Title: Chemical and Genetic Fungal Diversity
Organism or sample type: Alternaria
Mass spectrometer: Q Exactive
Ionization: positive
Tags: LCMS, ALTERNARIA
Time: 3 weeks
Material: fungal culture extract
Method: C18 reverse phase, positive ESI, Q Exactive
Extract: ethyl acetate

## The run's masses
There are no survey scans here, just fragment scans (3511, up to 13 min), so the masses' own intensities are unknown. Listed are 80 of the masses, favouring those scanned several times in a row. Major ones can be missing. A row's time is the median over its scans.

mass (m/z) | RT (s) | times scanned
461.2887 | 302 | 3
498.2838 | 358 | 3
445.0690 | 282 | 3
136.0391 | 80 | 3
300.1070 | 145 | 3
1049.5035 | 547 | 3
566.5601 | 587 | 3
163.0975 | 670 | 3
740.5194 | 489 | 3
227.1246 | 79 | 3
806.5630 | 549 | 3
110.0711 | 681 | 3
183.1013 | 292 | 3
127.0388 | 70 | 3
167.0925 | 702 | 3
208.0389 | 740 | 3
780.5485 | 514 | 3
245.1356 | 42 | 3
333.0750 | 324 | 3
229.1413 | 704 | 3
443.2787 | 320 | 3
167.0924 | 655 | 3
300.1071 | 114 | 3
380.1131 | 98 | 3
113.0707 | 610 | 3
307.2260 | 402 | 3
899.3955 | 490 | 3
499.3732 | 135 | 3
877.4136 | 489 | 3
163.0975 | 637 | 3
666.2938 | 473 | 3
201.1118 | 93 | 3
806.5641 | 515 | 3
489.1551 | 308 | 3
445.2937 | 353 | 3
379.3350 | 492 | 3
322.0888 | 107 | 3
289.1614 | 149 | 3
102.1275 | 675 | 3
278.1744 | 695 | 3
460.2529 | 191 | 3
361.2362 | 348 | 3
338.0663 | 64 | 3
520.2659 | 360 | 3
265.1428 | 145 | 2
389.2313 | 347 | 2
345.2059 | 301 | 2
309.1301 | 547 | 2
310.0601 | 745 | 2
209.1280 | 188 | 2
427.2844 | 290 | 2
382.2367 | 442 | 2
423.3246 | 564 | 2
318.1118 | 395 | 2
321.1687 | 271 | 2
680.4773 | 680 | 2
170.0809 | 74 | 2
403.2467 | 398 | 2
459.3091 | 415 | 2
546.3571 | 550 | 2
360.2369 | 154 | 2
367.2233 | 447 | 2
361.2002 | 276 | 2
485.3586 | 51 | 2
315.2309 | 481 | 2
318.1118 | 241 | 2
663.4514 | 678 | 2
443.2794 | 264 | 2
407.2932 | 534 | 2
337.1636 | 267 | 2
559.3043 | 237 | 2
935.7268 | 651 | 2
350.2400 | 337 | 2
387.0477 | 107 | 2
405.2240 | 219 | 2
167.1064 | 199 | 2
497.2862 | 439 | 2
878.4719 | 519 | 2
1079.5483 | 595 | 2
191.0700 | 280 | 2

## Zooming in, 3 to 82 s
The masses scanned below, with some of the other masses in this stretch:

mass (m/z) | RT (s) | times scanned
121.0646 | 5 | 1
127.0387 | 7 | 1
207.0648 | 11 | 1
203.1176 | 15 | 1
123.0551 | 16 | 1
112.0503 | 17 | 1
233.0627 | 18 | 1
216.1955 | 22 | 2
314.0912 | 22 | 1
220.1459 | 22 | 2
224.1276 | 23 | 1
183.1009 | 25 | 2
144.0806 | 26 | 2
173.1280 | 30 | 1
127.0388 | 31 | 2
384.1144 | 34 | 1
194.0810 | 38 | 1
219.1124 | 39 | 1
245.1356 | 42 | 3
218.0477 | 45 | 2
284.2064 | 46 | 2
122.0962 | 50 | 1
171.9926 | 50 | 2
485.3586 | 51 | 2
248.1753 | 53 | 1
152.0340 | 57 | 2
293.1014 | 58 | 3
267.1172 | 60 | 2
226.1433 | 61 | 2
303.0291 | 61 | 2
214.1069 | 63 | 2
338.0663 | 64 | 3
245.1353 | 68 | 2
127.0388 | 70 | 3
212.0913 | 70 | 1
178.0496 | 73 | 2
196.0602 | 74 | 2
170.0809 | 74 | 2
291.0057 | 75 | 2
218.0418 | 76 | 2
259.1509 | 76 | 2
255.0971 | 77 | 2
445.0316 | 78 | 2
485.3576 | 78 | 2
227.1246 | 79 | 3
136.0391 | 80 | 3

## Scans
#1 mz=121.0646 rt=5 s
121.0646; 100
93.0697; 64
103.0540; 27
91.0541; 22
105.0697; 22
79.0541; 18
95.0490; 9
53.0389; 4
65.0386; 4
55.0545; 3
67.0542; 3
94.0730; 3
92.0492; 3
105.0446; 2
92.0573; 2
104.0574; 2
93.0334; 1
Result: The ion is C8H9O+. Class: Benzene and substituted derivatives.
Peak assignments: 53.0389 C4H5+ (C4H4O lost); 55.0545 C4H7+ (C4H2O lost); 65.0386 C5H5+ (C3H4O lost); 67.0542 C5H7+ (C3H2O lost); 79.0541 C6H7+ (C2H2O lost); 91.0541 C7H7+ (CH2O lost); 93.0697 C7H9+ (CO lost); 95.0490 C6H7O+ (C2H2 lost); 103.0540 C8H7+ (H2O lost); 121.0646 C8H9O+ (precursor)

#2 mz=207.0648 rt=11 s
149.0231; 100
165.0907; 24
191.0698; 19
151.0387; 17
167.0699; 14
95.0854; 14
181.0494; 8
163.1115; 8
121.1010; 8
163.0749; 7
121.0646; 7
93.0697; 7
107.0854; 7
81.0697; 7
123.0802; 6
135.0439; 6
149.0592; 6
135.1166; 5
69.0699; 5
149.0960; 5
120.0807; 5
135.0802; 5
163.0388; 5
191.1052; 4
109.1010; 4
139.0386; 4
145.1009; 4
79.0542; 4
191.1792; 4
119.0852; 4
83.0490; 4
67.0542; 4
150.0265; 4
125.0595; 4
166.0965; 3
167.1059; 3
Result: The ion is C11H11O4+.
Peak assignments: 79.0542 C6H7+; 93.0697 C7H9+; 107.0854 C8H11+ (C3O4 lost); 121.0646 C8H9O+ (C3H2O3 lost); 123.0802 C8H11O+ (C3O3 lost); 135.0439 C8H7O2+ (C3H4O2 lost); 135.0802 C9H11O+ (C2O3 lost); 139.0386 C7H7O3+ (C4H4O lost); 149.0231 C8H5O3+ (C3H6O lost); 149.0592 C9H9O2+ (C2H2O2 lost); 151.0387 C8H7O3+ (C3H4O lost); 163.0388 C9H7O3+ (C2H4O lost); 163.0749 C10H11O2+ (CO2 lost); 181.0494 C9H9O4+ (C2H2 lost)
Structure candidates for C11H10O4 [M+H]+, most likely first: 2-prop-2-enoxycarbonylbenzoic acid, C=CCOC(=O)c1ccccc1C(=O)O 21%; 4,5-dihydro-3H-2,6-benzodioxonine-1,7-dione, O=C1OCCCOC(=O)c2ccccc21 7%; none of these 72%

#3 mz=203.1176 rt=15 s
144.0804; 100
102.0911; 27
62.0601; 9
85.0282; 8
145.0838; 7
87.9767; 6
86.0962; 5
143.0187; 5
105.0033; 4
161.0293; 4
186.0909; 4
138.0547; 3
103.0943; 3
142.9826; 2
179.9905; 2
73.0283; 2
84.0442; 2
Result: Ion C12H15N2O+, likely [M+H]+ of C12H14N2O; structure open.
Peak assignments: 62.0601 C2H8NO+; 144.0804 C10H10N+ (C2H5NO lost)
Structure candidates for C12H14N2O [M+H]+, most likely first: N-Acetyltryptamine, CC(=O)NCCc1c[nH]c2ccccc12 43%; none of these 57%

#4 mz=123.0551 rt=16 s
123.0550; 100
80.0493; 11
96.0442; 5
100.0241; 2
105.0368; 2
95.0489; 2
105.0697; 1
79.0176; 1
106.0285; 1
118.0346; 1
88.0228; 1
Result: The ion is C6H7N2O+. Class: Pyridines and derivatives.
Peak assignments: 79.0176 C5H3O+ (CH4N2 lost); 80.0493 C5H6N+ (HNCO lost); 96.0442 C5H6NO+ (HCN lost); 106.0285 C6H4NO+ (NH3 lost); 123.0550 C6H7N2O+ (precursor)

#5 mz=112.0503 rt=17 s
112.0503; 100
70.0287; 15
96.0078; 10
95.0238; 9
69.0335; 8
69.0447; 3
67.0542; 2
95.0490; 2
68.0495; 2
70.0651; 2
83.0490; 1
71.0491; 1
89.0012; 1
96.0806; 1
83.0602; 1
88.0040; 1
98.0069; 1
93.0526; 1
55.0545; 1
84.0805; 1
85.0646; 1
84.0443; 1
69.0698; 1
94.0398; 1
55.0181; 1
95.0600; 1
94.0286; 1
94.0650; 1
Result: Ion C4H6N3O+, likely [M+H]+ of C4H5N3O; structure open. Class: Diazines.
Peak assignments: 69.0447 C3H5N2+ (HNCO lost); 70.0287 C3H4NO+ (CH2N2 lost); 94.0398 C4H4N3+ (H2O lost); 95.0238 C4H3N2O+ (NH3 lost); 112.0503 C4H6N3O+ (precursor)
Structure candidates for C4H5N3O [M+H]+, most likely first: Isocytosine, Nc1nc(=O)cc[nH]1 35%; Cytosine, N=c1ccnc(O)[nH]1 13%; 1,3-dihydro-1,3,5-triazepin-2-one, O=C1NC=CN=CN1 7%; none of these 45%

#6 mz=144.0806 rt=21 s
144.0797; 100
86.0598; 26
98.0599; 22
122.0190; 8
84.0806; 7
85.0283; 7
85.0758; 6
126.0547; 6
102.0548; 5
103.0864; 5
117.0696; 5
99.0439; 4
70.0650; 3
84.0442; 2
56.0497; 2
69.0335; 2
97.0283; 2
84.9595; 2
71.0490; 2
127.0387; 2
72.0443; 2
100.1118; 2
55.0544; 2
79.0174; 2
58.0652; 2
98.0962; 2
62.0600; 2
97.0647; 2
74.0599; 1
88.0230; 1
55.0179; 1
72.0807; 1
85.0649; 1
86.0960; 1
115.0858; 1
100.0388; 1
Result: Tentative composition C10H10N+. This spectrum alone may not be enough to confirm it.

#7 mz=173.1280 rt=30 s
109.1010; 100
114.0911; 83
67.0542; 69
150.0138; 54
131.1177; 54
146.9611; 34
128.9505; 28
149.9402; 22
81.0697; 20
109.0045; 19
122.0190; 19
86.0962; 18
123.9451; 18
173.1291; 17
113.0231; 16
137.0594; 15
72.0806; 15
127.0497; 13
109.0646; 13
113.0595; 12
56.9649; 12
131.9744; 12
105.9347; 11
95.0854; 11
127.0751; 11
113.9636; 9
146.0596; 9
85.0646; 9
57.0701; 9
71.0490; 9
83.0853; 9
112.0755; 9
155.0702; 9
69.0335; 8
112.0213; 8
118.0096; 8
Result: Ion C8H17N2O2+, likely [M+H]+ of C8H16N2O2; structure open.

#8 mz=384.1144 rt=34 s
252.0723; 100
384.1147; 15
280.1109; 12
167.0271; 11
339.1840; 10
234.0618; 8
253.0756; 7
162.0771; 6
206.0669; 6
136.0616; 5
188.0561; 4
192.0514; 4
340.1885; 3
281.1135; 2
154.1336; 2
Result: C14H17N5O8, [M+H]+: S-N6-succinyladenosine or an isomer (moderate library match). O=C(O)CC(Nc1ncnc2c1ncn2C1OC(CO)C(O)C1O)C(=O)O. Belongs to Purine nucleosides.
Peak assignments: 136.0616 C5H6N5+; 162.0771 C7H8N5+; 188.0561 C8H6N5O+; 192.0514 C7H6N5O2+; 206.0669 C8H8N5O2+; 234.0618 C9H8N5O3+; 252.0723 C9H10N5O4+; 384.1147 C14H18N5O8+ (precursor)

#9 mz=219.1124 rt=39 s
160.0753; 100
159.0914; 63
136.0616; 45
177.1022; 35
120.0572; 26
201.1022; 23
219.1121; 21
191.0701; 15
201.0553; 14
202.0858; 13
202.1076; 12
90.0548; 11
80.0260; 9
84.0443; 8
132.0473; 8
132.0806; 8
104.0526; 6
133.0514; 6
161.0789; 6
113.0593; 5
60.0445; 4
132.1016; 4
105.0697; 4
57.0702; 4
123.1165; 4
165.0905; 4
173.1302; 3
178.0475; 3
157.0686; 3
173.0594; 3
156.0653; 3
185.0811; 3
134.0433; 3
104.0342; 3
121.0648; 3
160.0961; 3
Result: Ion C12H15N2O2+, likely [M+H]+ of C12H14N2O2; structure open. Class: Indoles and derivatives.
Peak assignments: 60.0445 C2H6NO+; 84.0443 C4H6NO+; 90.0548 C3H8NO2+; 113.0593 C6H9O2+; 120.0572 C8H8O+•; 132.0806 C9H10N+ (C3H5NO2 lost); 159.0914 C10H11N2+ (C2H4O2 lost); 160.0753 C10H10NO+ (C2H5NO lost); 177.1022 C10H13N2O+ (C2H2O lost); 201.1022 C12H13N2O+ (H2O lost); 202.0858 C12H12NO2+ (NH3 lost); 219.1121 C12H15N2O2+ (precursor)

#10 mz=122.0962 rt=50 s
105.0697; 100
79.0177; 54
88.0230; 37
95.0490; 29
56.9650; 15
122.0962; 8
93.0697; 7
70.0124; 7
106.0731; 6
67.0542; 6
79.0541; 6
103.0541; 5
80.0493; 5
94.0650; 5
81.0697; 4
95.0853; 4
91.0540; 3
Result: The ion is C8H12N+. Some main peaks are unassigned, so the spectrum may be mixed.

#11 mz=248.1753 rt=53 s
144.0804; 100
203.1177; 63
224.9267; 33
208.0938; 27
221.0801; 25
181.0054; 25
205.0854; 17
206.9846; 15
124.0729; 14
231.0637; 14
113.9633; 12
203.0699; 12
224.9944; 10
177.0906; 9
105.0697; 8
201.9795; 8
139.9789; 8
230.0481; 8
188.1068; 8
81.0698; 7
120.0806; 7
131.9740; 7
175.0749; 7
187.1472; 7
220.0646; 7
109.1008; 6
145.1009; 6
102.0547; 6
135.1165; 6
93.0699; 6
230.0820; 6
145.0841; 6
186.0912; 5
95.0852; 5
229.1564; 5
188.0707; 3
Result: Neutral losses: C2H7N to 203.1177. By mass alone: 145.1009 C11H13+, 144.0804 C10H10N+, 135.1165 C10H15+, 120.0806 C8H10N+, 109.1008 C8H13+, 105.0697 C8H9+, 95.0852 C7H11+, 93.0699 C7H9+, 81.0698 C6H9+. Formula: undetermined. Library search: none.

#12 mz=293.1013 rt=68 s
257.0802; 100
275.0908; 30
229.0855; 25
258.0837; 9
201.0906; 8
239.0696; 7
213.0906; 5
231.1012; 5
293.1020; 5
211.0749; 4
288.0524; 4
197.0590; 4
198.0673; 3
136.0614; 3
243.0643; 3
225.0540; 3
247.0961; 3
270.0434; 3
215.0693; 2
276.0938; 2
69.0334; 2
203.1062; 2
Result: [M+H]+ of Altenuene (C15H16O6); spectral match. COc1cc(O)c2c(c1)C1=CC(O)C(O)CC1(C)OC2=O. Class: Organoheterocyclic compounds / Benzopyrans.
Peak assignments: 69.0334 C4H5O+; 197.0590 C13H9O2+; 201.0906 C13H13O2+ (C2H4O4 lost); 203.1062 C13H15O2+ (C2H2O4 lost); 211.0749 C14H11O2+; 213.0906 C14H13O2+ (CH4O4 lost); 215.0693 C13H11O3+ (C2H6O3 lost); 225.0540 C14H9O3+; 229.0855 C14H13O3+ (CH2O2 + H2O lost); 231.1012 C14H15O3+ (CH2O3 lost); 239.0696 C15H11O3+ (3 H2O lost); 257.0802 C15H13O4+ (2 H2O lost); 275.0908 C15H15O5+ (H2O lost); 293.1020 C15H17O6+ (precursor)

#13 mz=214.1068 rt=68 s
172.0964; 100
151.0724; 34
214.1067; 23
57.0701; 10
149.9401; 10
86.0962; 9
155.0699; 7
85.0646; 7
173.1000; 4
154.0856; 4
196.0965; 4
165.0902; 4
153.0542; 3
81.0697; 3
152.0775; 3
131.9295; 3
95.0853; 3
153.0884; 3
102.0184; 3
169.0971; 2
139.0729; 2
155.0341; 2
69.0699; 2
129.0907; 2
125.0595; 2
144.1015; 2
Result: The ion is C10H16NO4+.
Peak assignments: 57.0701 C4H9+; 85.0646 C5H9O+; 86.0962 C5H12N+; 154.0856 C8H12NO2+ (C2H4O2 lost); 155.0699 C8H11O3+ (C2H5NO lost); 172.0964 C8H14NO3+ (C2H2O lost); 196.0965 C10H14NO3+ (H2O lost); 214.1067 C10H16NO4+ (precursor)

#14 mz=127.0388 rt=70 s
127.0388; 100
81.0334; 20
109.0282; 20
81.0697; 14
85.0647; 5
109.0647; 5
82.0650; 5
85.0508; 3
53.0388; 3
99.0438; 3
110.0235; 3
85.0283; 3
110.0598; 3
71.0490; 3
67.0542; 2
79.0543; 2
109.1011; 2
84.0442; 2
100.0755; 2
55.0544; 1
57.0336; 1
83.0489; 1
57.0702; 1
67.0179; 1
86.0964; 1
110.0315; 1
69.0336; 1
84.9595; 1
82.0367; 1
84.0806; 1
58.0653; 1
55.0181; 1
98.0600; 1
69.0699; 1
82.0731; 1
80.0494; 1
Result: The ion is C6H7O3+.
Peak assignments: 53.0388 C4H5+ (C2H2O3 lost); 55.0181 C3H3O+ (C3H4O2 lost); 55.0544 C4H7+ (C2O3 lost); 57.0336 C3H5O+ (C3H2O2 lost); 67.0179 C4H3O+ (C2H4O2 lost); 69.0336 C4H5O+ (C2H2O2 lost); 71.0490 C4H7O+ (C2O2 lost); 81.0334 C5H5O+ (CH2O2 lost); 83.0489 C5H7O+ (CO2 lost); 85.0283 C4H5O2+ (C2H2O lost); 99.0438 C5H7O2+ (CO lost); 109.0282 C6H5O2+ (H2O lost); 127.0388 C6H7O3+ (precursor)

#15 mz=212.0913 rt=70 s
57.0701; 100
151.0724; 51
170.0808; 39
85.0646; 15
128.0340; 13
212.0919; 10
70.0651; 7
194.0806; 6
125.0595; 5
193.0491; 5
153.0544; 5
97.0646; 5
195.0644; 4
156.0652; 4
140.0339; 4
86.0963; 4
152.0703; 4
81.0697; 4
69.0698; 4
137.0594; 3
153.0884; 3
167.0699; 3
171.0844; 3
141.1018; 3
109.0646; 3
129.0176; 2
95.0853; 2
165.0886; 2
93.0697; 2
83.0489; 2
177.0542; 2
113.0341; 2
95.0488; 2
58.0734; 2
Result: The ion is C10H14NO4+.
Peak assignments: 57.0701 C4H9+; 70.0651 C4H8N+; 85.0646 C5H9O+; 97.0646 C6H9O+; 125.0595 C7H9O2+ (C3H5NO2 lost); 128.0340 C5H6NO3+ (C5H8O lost); 140.0339 C6H6NO3+ (C4H8O lost); 153.0544 C8H9O3+ (C2H5NO lost); 156.0652 C7H10NO3+ (C3H4O lost); 170.0808 C8H12NO3+ (C2H2O lost); 194.0806 C10H12NO3+ (H2O lost); 195.0644 C10H11O4+ (NH3 lost); 212.0919 C10H14NO4+ (precursor)

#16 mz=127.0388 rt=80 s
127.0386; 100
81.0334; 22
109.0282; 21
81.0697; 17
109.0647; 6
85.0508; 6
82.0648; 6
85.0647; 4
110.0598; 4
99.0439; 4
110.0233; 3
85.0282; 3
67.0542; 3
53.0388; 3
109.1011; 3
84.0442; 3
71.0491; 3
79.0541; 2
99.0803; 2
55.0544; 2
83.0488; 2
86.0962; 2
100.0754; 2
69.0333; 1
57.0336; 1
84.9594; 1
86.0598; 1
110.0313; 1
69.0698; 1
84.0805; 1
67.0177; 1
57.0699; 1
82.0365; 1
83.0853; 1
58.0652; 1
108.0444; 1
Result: The ion is C6H7O3+.
Peak assignments: 53.0388 C4H5+ (C2H2O3 lost); 55.0544 C4H7+ (C2O3 lost); 57.0336 C3H5O+ (C3H2O2 lost); 67.0177 C4H3O+ (C2H4O2 lost); 69.0333 C4H5O+ (C2H2O2 lost); 71.0491 C4H7O+ (C2O2 lost); 81.0334 C5H5O+ (CH2O2 lost); 83.0488 C5H7O+ (CO2 lost); 85.0282 C4H5O2+ (C2H2O lost); 99.0439 C5H7O2+ (CO lost); 109.0282 C6H5O2+ (H2O lost); 127.0386 C6H7O3+ (precursor)

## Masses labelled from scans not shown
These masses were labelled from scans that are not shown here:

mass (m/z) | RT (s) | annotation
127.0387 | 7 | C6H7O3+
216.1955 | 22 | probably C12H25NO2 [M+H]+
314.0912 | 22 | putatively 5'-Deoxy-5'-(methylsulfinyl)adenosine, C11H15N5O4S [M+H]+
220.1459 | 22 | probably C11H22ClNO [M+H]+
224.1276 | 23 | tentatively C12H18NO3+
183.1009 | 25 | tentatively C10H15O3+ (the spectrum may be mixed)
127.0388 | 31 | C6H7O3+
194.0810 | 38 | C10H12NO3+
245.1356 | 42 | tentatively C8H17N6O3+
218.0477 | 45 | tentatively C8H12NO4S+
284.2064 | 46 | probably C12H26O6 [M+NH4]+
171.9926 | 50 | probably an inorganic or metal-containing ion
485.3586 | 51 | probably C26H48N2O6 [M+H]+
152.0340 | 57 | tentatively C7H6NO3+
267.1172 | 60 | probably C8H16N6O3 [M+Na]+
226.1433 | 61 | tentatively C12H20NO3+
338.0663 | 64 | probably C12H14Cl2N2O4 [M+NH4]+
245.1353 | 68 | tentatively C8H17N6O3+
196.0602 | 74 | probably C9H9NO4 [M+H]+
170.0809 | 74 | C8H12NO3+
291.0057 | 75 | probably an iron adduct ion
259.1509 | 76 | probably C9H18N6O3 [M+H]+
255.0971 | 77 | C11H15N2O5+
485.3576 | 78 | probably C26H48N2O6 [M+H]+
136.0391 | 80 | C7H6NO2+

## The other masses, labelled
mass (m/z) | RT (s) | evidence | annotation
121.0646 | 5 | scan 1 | C8H9O+
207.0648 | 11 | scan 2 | C11H11O4+
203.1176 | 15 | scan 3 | probably C12H14N2O [M+H]+
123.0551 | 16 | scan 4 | C6H7N2O+
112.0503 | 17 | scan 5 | probably C4H5N3O [M+H]+
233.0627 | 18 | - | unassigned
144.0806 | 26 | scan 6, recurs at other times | tentatively C10H10N+ (perhaps background, or a peak's tail)
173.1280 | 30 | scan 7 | probably C8H16N2O2 [M+H]+
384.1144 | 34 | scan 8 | tentatively S-N6-succinyladenosine or an isomer, C14H17N5O8 [M+H]+
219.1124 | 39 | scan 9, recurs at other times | probably C12H14N2O2 [M+H]+ (perhaps background, or a peak's tail)
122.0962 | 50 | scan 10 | probably C8H12N+ (the spectrum may be mixed)
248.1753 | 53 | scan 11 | unassigned
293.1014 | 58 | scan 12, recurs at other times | putatively Altenuene, C15H16O6 [M+H]+ (perhaps background, or a peak's tail)
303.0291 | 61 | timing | probably [M+H-H2O]+ of the molecule that gives 338.0663 (C12H14Cl2N2O4)
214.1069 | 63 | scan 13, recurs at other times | C10H16NO4+ (perhaps background, or a peak's tail)
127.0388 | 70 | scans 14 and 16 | C6H7O3+
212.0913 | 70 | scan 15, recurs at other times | C10H14NO4+ (perhaps background, or a peak's tail)
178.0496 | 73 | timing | probably [M+H-H2O]+ of the molecule that gives 196.0602 (C9H9NO4)
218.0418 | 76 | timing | probably [M+Na]+ of the molecule that gives 196.0602 (C9H9NO4)
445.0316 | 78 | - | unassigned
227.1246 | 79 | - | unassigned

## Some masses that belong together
- At 64 s, 2 masses probably come from one molecule, C12H14Cl2N2O4: 338.0663 [M+NH4]+ and 303.0291 [M+H-H2O]+.
- At 74 s, 3 masses probably come from one molecule, C9H9NO4: 196.0602 [M+H]+, 218.0418 [M+Na]+ and 178.0496 [M+H-H2O]+.